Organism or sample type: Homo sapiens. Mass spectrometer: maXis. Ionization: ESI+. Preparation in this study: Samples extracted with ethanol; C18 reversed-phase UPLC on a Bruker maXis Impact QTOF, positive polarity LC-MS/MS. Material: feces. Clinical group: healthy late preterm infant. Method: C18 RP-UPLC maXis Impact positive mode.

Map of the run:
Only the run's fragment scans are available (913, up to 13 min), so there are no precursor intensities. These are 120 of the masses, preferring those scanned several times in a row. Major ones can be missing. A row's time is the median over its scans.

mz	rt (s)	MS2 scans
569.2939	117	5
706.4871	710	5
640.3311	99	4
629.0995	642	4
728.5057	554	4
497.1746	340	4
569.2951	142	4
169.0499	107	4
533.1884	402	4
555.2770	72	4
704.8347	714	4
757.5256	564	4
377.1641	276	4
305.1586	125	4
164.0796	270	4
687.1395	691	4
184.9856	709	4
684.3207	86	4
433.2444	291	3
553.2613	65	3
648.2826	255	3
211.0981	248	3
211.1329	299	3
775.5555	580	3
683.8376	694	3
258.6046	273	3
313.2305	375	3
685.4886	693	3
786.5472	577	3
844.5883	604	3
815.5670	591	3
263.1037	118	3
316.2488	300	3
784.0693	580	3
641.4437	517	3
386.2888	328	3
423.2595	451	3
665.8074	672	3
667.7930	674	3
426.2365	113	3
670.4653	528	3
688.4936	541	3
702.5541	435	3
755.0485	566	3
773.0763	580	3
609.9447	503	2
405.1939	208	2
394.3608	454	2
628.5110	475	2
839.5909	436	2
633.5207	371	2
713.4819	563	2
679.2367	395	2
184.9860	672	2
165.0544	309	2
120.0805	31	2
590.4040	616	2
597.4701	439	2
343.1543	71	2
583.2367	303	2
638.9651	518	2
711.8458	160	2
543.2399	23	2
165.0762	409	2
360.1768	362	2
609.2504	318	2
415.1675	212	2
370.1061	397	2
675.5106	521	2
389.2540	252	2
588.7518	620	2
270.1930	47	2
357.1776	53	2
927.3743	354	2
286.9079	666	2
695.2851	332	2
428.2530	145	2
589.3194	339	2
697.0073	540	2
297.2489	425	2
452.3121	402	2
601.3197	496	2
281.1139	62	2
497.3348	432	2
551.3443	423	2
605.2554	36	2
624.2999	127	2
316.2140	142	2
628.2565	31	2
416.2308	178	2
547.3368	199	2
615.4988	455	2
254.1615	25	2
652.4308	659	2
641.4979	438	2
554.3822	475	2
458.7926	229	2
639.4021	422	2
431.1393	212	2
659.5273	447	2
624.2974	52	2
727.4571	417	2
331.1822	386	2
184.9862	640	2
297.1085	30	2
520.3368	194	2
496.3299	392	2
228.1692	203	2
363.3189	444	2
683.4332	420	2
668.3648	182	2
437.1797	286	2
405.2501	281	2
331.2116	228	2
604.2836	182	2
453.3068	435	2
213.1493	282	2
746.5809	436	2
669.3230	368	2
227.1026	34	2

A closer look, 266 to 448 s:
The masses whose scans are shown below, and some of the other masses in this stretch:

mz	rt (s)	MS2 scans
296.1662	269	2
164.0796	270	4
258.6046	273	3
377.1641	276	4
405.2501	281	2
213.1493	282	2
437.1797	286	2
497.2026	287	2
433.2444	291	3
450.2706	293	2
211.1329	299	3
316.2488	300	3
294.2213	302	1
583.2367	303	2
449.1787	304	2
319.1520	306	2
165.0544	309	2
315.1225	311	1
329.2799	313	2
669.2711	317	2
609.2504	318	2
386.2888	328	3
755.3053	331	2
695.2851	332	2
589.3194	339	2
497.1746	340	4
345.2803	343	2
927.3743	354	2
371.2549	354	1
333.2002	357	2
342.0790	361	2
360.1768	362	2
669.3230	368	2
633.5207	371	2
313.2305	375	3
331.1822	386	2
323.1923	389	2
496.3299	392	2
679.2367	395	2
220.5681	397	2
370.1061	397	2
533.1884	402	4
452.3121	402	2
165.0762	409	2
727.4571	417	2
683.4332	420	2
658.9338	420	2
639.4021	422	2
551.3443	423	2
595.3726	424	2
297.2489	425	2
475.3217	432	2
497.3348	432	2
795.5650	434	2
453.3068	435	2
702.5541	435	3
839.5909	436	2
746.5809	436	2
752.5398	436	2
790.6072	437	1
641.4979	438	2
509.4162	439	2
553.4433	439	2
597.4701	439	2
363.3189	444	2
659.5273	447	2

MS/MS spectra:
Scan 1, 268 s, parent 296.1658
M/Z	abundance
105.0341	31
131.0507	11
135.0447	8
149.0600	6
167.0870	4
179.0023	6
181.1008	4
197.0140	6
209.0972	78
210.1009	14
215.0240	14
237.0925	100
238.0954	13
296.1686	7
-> Tentative composition C19H22NO2+.
Annotated peaks:
- 105.0341 = C7H5O+ (C12H17NO lost)
- 131.0507 = C9H7O+ (C10H15NO lost)
- 135.0447 = C8H7O2+ (C11H15N lost)
- 149.0600 = C9H9O2+ (C10H13N lost)
- 181.1008 = C14H13+ (C5H9NO2 lost)
- 209.0972 = C15H13O+ (C4H9NO lost)
- 237.0925 = C16H13O2+ (C3H9N lost)

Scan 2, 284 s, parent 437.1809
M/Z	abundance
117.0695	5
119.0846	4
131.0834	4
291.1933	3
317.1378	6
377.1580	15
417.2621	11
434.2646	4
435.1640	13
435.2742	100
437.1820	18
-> Tentative composition C20H30NaO9+. A better scan would help confirm this. Much of the strong signal is not assigned to this ion.

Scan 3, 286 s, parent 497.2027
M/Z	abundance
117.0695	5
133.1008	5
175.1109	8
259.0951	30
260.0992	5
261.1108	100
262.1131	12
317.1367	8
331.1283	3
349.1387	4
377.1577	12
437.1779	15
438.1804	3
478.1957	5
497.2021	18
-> Ion C22H34NaO11+, likely [M+Na]+ of C22H34O11; structure open. A better scan would help confirm this.
Annotated peaks:
- 317.1367 = C16H22NaO5+ (C6H12O6 lost)
- 437.1779 = C20H30NaO9+ (C2H4O2 lost)
- 497.2021 = precursor

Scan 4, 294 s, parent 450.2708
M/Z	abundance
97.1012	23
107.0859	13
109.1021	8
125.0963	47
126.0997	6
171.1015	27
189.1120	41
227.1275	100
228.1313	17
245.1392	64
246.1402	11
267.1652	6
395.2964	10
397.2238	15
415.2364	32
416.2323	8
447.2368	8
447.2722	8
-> Tentative composition C21H40NO9+.
Annotated peaks:
- 97.1012 = C7H13+
- 107.0859 = C8H11+
- 109.1021 = C8H13+
- 125.0963 = C8H13O+
- 171.1015 = C9H15O3+
- 189.1120 = C9H17O4+
- 227.1275 = C12H19O4+
- 245.1392 = C12H21O5+
- 397.2238 = C21H33O7+ (2 H2O + NH3 lost)
- 415.2364 = C21H35O8+ (H2O + NH3 lost)
- 416.2323 = C20H34NO8+

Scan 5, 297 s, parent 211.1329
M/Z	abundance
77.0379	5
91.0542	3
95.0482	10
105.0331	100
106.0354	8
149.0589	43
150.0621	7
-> Ion C12H19O3+, likely [M+H]+ of C12H18O3; structure open. A better scan would help confirm this.
Annotated peaks:
- 77.0379 = C6H5+ (C6H14O3 lost)
- 95.0482 = C6H7O+ (C6H12O2 lost)
- 105.0331 = C7H5O+
- 149.0589 = C9H9O2+

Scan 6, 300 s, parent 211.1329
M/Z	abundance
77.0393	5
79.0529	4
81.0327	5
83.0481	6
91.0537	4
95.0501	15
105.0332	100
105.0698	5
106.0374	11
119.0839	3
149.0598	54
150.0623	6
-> Ion C12H19O3+, likely [M+H]+ of C12H18O3; structure open. A better scan would help confirm this.
Annotated peaks:
- 77.0393 = C6H5+ (C6H14O3 lost)
- 81.0327 = C5H5O+ (C7H14O2 lost)
- 83.0481 = C5H7O+ (C7H12O2 lost)
- 91.0537 = C7H7+ (C5H12O3 lost)
- 95.0501 = C6H7O+ (C6H12O2 lost)
- 105.0332 = C7H5O+
- 105.0698 = C8H9+ (C4H10O3 lost)
- 149.0598 = C9H9O2+

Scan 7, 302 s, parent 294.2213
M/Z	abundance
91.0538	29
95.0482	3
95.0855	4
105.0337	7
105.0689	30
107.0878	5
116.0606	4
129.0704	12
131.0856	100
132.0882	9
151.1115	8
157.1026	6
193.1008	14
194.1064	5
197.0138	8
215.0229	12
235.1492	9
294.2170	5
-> Tentative composition C21H28N+.
Annotated peaks:
- 91.0538 = C7H7+
- 95.0855 = C7H11+ (C14H17N lost)
- 105.0689 = C8H9+ (C13H19N lost)
- 129.0704 = C10H9+ (C11H19N lost)
- 131.0856 = C10H11+ (C11H17N lost)
- 157.1026 = C12H13+ (C9H15N lost)
- 193.1008 = C15H13+ (C6H15N lost)
- 235.1492 = C18H19+ (C3H9N lost)

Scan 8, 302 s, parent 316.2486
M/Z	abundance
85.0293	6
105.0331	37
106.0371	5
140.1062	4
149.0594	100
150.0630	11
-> Tentative composition C17H34NO4+.
Annotated peaks:
- 85.0293 = C4H5O2+
- 105.0331 = C7H5O+
- 149.0594 = C9H9O2+

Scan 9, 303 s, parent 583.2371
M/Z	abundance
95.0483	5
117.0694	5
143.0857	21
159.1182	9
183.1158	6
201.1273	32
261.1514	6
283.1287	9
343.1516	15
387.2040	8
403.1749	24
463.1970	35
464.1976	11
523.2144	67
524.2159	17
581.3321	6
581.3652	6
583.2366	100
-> Tentative composition C26H40NaO13+.
Annotated peaks:
- 143.0857 = C11H11+
- 159.1182 = C12H15+
- 261.1514 = C16H21O3+
- 283.1287 = C16H20NaO3+
- 343.1516 = C18H24NaO5+
- 403.1749 = C20H28NaO7+ (C6H12O6 lost)
- 523.2144 = C24H36NaO11+ (C2H4O2 lost)
- 583.2366 = precursor

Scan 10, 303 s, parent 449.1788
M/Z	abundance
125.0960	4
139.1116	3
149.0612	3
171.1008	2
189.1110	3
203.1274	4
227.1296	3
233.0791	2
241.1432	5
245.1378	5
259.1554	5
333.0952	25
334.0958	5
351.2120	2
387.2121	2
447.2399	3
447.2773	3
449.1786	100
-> Tentative composition C21H30NaO9+. A better scan would help confirm this.
Annotated peaks:
- 125.0960 = C8H13O+
- 139.1116 = C9H15O+
- 149.0612 = C9H9O2+
- 189.1110 = C9H17O4+
- 203.1274 = C10H19O4+
- 227.1296 = C12H19O4+
- 259.1554 = C13H23O5+ (C8H7NaO4 lost)
- 333.0952 = C15H18NaO7+ (C6H12O2 lost)
- 449.1786 = precursor

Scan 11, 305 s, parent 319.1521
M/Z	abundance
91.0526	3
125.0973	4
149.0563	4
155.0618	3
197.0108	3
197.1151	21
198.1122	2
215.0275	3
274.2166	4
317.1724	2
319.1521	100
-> Ion C16H24NaO5+, likely [M+Na]+ of C16H24O5; structure open. Likely class: Benzene and substituted derivatives. A better scan would help confirm this.
Annotated peaks:
- 125.0973 = C8H13O+ (C8H11NaO4 lost)
- 149.0563 = C7H10NaO2+ (C9H14O3 lost)
- 197.1151 = C9H18NaO3+ (C7H6O2 lost)
- 319.1521 = precursor
Structure candidates for C16H24O5 [M+Na]+, most likely first:
- 0.11 2-[2-(2-propoxyethoxy)ethoxy]ethyl benzoate, CCCOCCOCCOCCOC(=O)c1ccccc1 (in silico)
- 0.10 2-[2-(2-propan-2-yloxyethoxy)ethoxy]ethyl benzoate, CC(C)OCCOCCOCCOC(=O)c1ccccc1
- 0.79 something else

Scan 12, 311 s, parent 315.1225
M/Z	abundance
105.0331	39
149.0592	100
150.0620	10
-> [M+H]+ of C18H18O5, probably Diethylene glycol dibenzoate, O=C(OCCOCCOC(=O)c1ccccc1)c1ccccc1. A better scan would help confirm this.
Annotated peaks:
- 105.0331 = C7H5O+ benzoyl
- 149.0592 = C9H9O2+ (C9H10O3 lost)
Structure candidates for C18H18O5 [M+H]+, most likely first:
- 0.80 Diethylene glycol dibenzoate, O=C(OCCOCCOC(=O)c1ccccc1)c1ccccc1
- 0.20 something else

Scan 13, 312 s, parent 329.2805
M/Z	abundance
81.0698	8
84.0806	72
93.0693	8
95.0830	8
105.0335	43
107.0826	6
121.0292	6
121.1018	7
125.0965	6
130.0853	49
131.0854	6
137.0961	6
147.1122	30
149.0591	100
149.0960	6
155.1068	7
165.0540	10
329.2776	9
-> Tentative composition C18H37N2O3+. Likely class: Carboxylic acids and derivatives.
Annotated peaks:
- 81.0698 = C6H9+
- 84.0806 = C5H10N+
- 93.0693 = C7H9+
- 105.0335 = C7H5O+
- 107.0826 = C3H11N2O2+
- 121.0292 = C7H5O2+
- 121.1018 = C9H13+
- 125.0965 = C8H13O+
- 130.0853 = C6H12NO2+ (C12H25NO lost)
- 131.0854 = C10H11+
- 137.0961 = C9H13O+
- 147.1122 = C6H15N2O2+ (C12H22O lost)
- 149.0591 = C9H9O2+
- 149.0960 = C10H13O+
- 155.1068 = C9H15O2+ (C9H22N2O lost)
- 329.2776 = precursor
Structure candidates for C18H36N2O3 [M+H]+, most likely first:
- 0.23 Lauroyl Lysine, CCCCCCCCCCCC(=O)NCCCCC(N)C(=O)O
- 0.17 Lys-C12:0, CCCCCCCCCCCC(=O)NC(CCCCN)C(=O)O
- 0.60 something else

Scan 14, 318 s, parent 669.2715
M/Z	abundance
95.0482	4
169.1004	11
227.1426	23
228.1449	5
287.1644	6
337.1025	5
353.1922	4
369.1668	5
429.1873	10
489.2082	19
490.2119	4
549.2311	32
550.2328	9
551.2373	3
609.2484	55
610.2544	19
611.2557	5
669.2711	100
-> Tentative composition C30H46NaO15+. A better scan would help confirm this.
Annotated peaks:
- 369.1668 = C20H26NaO5+
- 429.1873 = C22H30NaO7+
- 489.2082 = C24H34NaO9+ (C6H12O6 lost)
- 609.2484 = C28H42NaO13+ (C2H4O2 lost)
- 669.2711 = precursor

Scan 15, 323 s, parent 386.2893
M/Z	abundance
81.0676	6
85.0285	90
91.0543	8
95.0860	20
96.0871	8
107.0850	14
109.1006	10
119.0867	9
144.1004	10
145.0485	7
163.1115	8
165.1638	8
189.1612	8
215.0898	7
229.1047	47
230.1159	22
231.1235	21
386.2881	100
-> Ion C21H40NO5+, likely [M+H]+ of C21H39NO5; structure open. A better scan would help confirm this.
Annotated peaks:
- 85.0285 = C4H5O2+
- 91.0543 = C7H7+
- 95.0860 = C7H11+
- 107.0850 = C8H11+
- 109.1006 = C8H13+
- 119.0867 = C9H11+
- 144.1004 = C7H14NO2+
- 145.0485 = C6H9O4+
- 163.1115 = C11H15O+
- 165.1638 = C12H21+
- 215.0898 = C10H15O5+ (C11H25N lost)
- 231.1235 = C11H19O5+ (C10H21N lost)
- 386.2881 = precursor

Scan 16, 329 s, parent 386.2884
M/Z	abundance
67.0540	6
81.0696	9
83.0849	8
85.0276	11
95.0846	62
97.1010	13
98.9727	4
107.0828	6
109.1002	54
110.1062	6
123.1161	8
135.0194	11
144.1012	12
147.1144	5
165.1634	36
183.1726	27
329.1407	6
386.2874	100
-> A weak lead: CAR 14:1;O, C21H39NO5, [M+H]+. A better scan would help confirm this.
Annotated peaks:
- 67.0540 = C5H7+
- 81.0696 = C6H9+
- 83.0849 = C6H11+
- 85.0276 = C4H5O2+
- 95.0846 = C7H11+
- 97.1010 = C7H13+
- 109.1002 = C8H13+
- 123.1161 = C9H15+
- 144.1012 = C7H14NO2+
- 165.1634 = C12H21+
- 183.1726 = C12H23O+
- 386.2874 = precursor

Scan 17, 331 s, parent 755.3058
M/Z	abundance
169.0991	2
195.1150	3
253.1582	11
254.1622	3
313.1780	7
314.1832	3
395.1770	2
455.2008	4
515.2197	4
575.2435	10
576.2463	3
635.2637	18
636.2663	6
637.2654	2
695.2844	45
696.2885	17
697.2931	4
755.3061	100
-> Tentative composition C34H52NaO17+.
Annotated peaks:
- 455.2008 = C24H32NaO7+
- 575.2435 = C28H40NaO11+ (C6H12O6 lost)
- 695.2844 = C32H48NaO15+ (C2H4O2 lost)
- 755.3061 = precursor

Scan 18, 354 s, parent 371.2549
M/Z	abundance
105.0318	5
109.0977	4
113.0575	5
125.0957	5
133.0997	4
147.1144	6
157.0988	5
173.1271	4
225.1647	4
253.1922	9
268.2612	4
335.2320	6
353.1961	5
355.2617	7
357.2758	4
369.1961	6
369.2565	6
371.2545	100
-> Neutral losses: 2 H2O to 335.2320.

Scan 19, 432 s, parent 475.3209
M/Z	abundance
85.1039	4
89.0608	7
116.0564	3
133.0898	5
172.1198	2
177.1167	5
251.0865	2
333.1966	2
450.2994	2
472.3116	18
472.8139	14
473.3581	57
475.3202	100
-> Tentative composition C27H43N2O5+. This spectrum alone may not be enough to confirm it.

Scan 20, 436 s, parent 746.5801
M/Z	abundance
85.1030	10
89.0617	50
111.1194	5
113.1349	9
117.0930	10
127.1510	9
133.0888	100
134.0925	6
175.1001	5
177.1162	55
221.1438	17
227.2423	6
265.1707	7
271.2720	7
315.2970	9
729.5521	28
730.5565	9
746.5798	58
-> Neutral losses: NH3 to 729.5521. Fragments with one fitting formula: 117.0930 C6H13O2+, 89.0617 C4H9O2+, 85.1030 C6H13+. Possible markers: 89.0617 (polyethylene glycol unit).

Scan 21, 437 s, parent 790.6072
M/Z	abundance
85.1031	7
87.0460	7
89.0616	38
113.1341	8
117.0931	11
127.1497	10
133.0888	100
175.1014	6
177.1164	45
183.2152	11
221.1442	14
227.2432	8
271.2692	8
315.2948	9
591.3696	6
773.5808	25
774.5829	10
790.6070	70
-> Neutral losses: NH3 to 773.5808. Fragments with one fitting formula: 127.1497 C9H19+, 117.0931 C6H13O2+, 113.1341 C8H17+, 89.0616 C4H9O2+, 87.0460 C4H7O2+, 85.1031 C6H13+. Possible markers: 89.0616 (polyethylene glycol unit).

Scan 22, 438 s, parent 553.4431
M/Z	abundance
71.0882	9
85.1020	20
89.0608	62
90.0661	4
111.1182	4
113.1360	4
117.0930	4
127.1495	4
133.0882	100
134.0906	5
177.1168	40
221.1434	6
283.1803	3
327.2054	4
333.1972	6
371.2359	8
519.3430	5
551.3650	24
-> Tentative composition C28H61N2O8+. Another ion of the same compound would help confirm this.
Annotated peaks:
- 85.1020 = C6H13+
- 117.0930 = C6H13O2+
- 327.2054 = C14H31O8+
- 371.2359 = C15H35N2O8+ (C13H26 lost)

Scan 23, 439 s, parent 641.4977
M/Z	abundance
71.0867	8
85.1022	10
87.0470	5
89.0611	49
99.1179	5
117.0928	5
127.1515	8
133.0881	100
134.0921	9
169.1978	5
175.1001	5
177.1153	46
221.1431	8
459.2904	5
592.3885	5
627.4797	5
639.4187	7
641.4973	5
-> Fragments with one fitting formula: 99.1179 C7H15+, 89.0611 C4H9O2+, 85.1022 C6H13+, 71.0867 C5H11+. Possible markers: 89.0611 (polyethylene glycol unit).

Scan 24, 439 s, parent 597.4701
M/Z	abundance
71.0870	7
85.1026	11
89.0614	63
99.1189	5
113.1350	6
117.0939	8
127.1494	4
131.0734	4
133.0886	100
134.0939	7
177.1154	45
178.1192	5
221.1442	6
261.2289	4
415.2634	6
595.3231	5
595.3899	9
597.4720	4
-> Fragments with one fitting formula: 89.0614 C4H9O2+, 85.1026 C6H13+, 71.0870 C5H11+. Possible markers: 89.0614 (polyethylene glycol unit).

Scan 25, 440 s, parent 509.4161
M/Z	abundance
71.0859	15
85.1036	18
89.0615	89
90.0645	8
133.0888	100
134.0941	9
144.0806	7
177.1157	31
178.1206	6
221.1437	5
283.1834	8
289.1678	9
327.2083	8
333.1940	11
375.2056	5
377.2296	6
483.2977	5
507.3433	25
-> Fragments with one fitting formula: 89.0615 C4H9O2+, 71.0859 C5H11+. Possible markers: 89.0615 (polyethylene glycol unit).

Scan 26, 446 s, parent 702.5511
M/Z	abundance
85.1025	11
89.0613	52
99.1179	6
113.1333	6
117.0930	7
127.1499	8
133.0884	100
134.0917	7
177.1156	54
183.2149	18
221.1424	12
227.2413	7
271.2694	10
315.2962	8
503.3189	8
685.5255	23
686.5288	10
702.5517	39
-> Neutral losses: NH3 to 685.5255. Fragments with one fitting formula: 127.1499 C9H19+, 117.0930 C6H13O2+, 113.1333 C8H17+, 99.1179 C7H15+, 89.0613 C4H9O2+, 85.1025 C6H13+. Possible markers: 89.0613 (polyethylene glycol unit).

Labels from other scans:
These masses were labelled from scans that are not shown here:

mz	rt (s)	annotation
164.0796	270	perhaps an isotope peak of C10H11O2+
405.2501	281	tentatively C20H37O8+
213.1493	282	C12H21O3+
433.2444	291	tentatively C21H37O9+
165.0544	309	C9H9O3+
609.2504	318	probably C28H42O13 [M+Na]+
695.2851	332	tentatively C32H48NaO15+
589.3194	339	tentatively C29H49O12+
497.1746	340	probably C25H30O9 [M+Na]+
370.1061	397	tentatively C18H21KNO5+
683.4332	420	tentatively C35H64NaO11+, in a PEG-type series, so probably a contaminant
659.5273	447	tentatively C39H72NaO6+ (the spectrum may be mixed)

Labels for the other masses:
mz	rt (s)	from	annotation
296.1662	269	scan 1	tentatively C19H22NO2+
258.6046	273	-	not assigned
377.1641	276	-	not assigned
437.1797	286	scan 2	tentatively C20H30NaO9+ (the spectrum may be mixed)
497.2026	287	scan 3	probably C22H34O11 [M+Na]+
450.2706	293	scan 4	tentatively C21H40NO9+
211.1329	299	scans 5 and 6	probably C12H18O3 [M+H]+
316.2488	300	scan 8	tentatively C17H34NO4+
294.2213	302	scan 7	tentatively C21H28N+
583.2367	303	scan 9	tentatively C26H40NaO13+
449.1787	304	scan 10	tentatively C21H30NaO9+
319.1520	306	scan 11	probably C16H24O5 [M+Na]+
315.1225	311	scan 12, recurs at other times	likely Diethylene glycol dibenzoate, C18H18O5 [M+H]+, usually a lab contaminant (perhaps background, or a peak's tail)
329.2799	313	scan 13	tentatively C18H37N2O3+
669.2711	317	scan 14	tentatively C30H46NaO15+
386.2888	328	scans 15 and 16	tentatively CAR 14:1;O, C21H39NO5 [M+H]+
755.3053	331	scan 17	tentatively C34H52NaO17+
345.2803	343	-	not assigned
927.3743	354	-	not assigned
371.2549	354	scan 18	not assigned
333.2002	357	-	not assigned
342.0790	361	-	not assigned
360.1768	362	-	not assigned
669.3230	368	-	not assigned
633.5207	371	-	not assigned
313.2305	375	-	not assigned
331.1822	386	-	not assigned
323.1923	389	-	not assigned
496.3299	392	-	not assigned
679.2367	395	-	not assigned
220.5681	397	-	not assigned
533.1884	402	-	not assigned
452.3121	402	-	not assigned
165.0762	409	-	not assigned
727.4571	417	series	likely a PEG-type polymer or detergent, one of a series 44.026 Da apart in neutral mass
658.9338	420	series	likely a PEG-type polymer or detergent, one of a series 44.026 Da apart in neutral mass
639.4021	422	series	likely a PEG-type polymer or detergent, one of a series 44.026 Da apart in neutral mass
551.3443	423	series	likely a PEG-type polymer or detergent, one of a series 44.026 Da apart in neutral mass
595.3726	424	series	likely a PEG-type polymer or detergent, one of a series 44.026 Da apart in neutral mass
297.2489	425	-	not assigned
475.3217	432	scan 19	tentatively C27H43N2O5+
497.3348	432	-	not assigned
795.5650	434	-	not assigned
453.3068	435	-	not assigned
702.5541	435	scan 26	not assigned
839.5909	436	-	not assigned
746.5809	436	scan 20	not assigned
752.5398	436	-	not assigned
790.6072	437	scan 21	not assigned
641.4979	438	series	likely a PEG-type polymer or detergent, one of a series 44.026 Da apart in neutral mass
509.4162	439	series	likely a PEG-type polymer or detergent, one of a series 44.026 Da apart in neutral mass
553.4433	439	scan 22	tentatively C28H61N2O8+
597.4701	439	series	likely a PEG-type polymer or detergent, one of a series 44.026 Da apart in neutral mass
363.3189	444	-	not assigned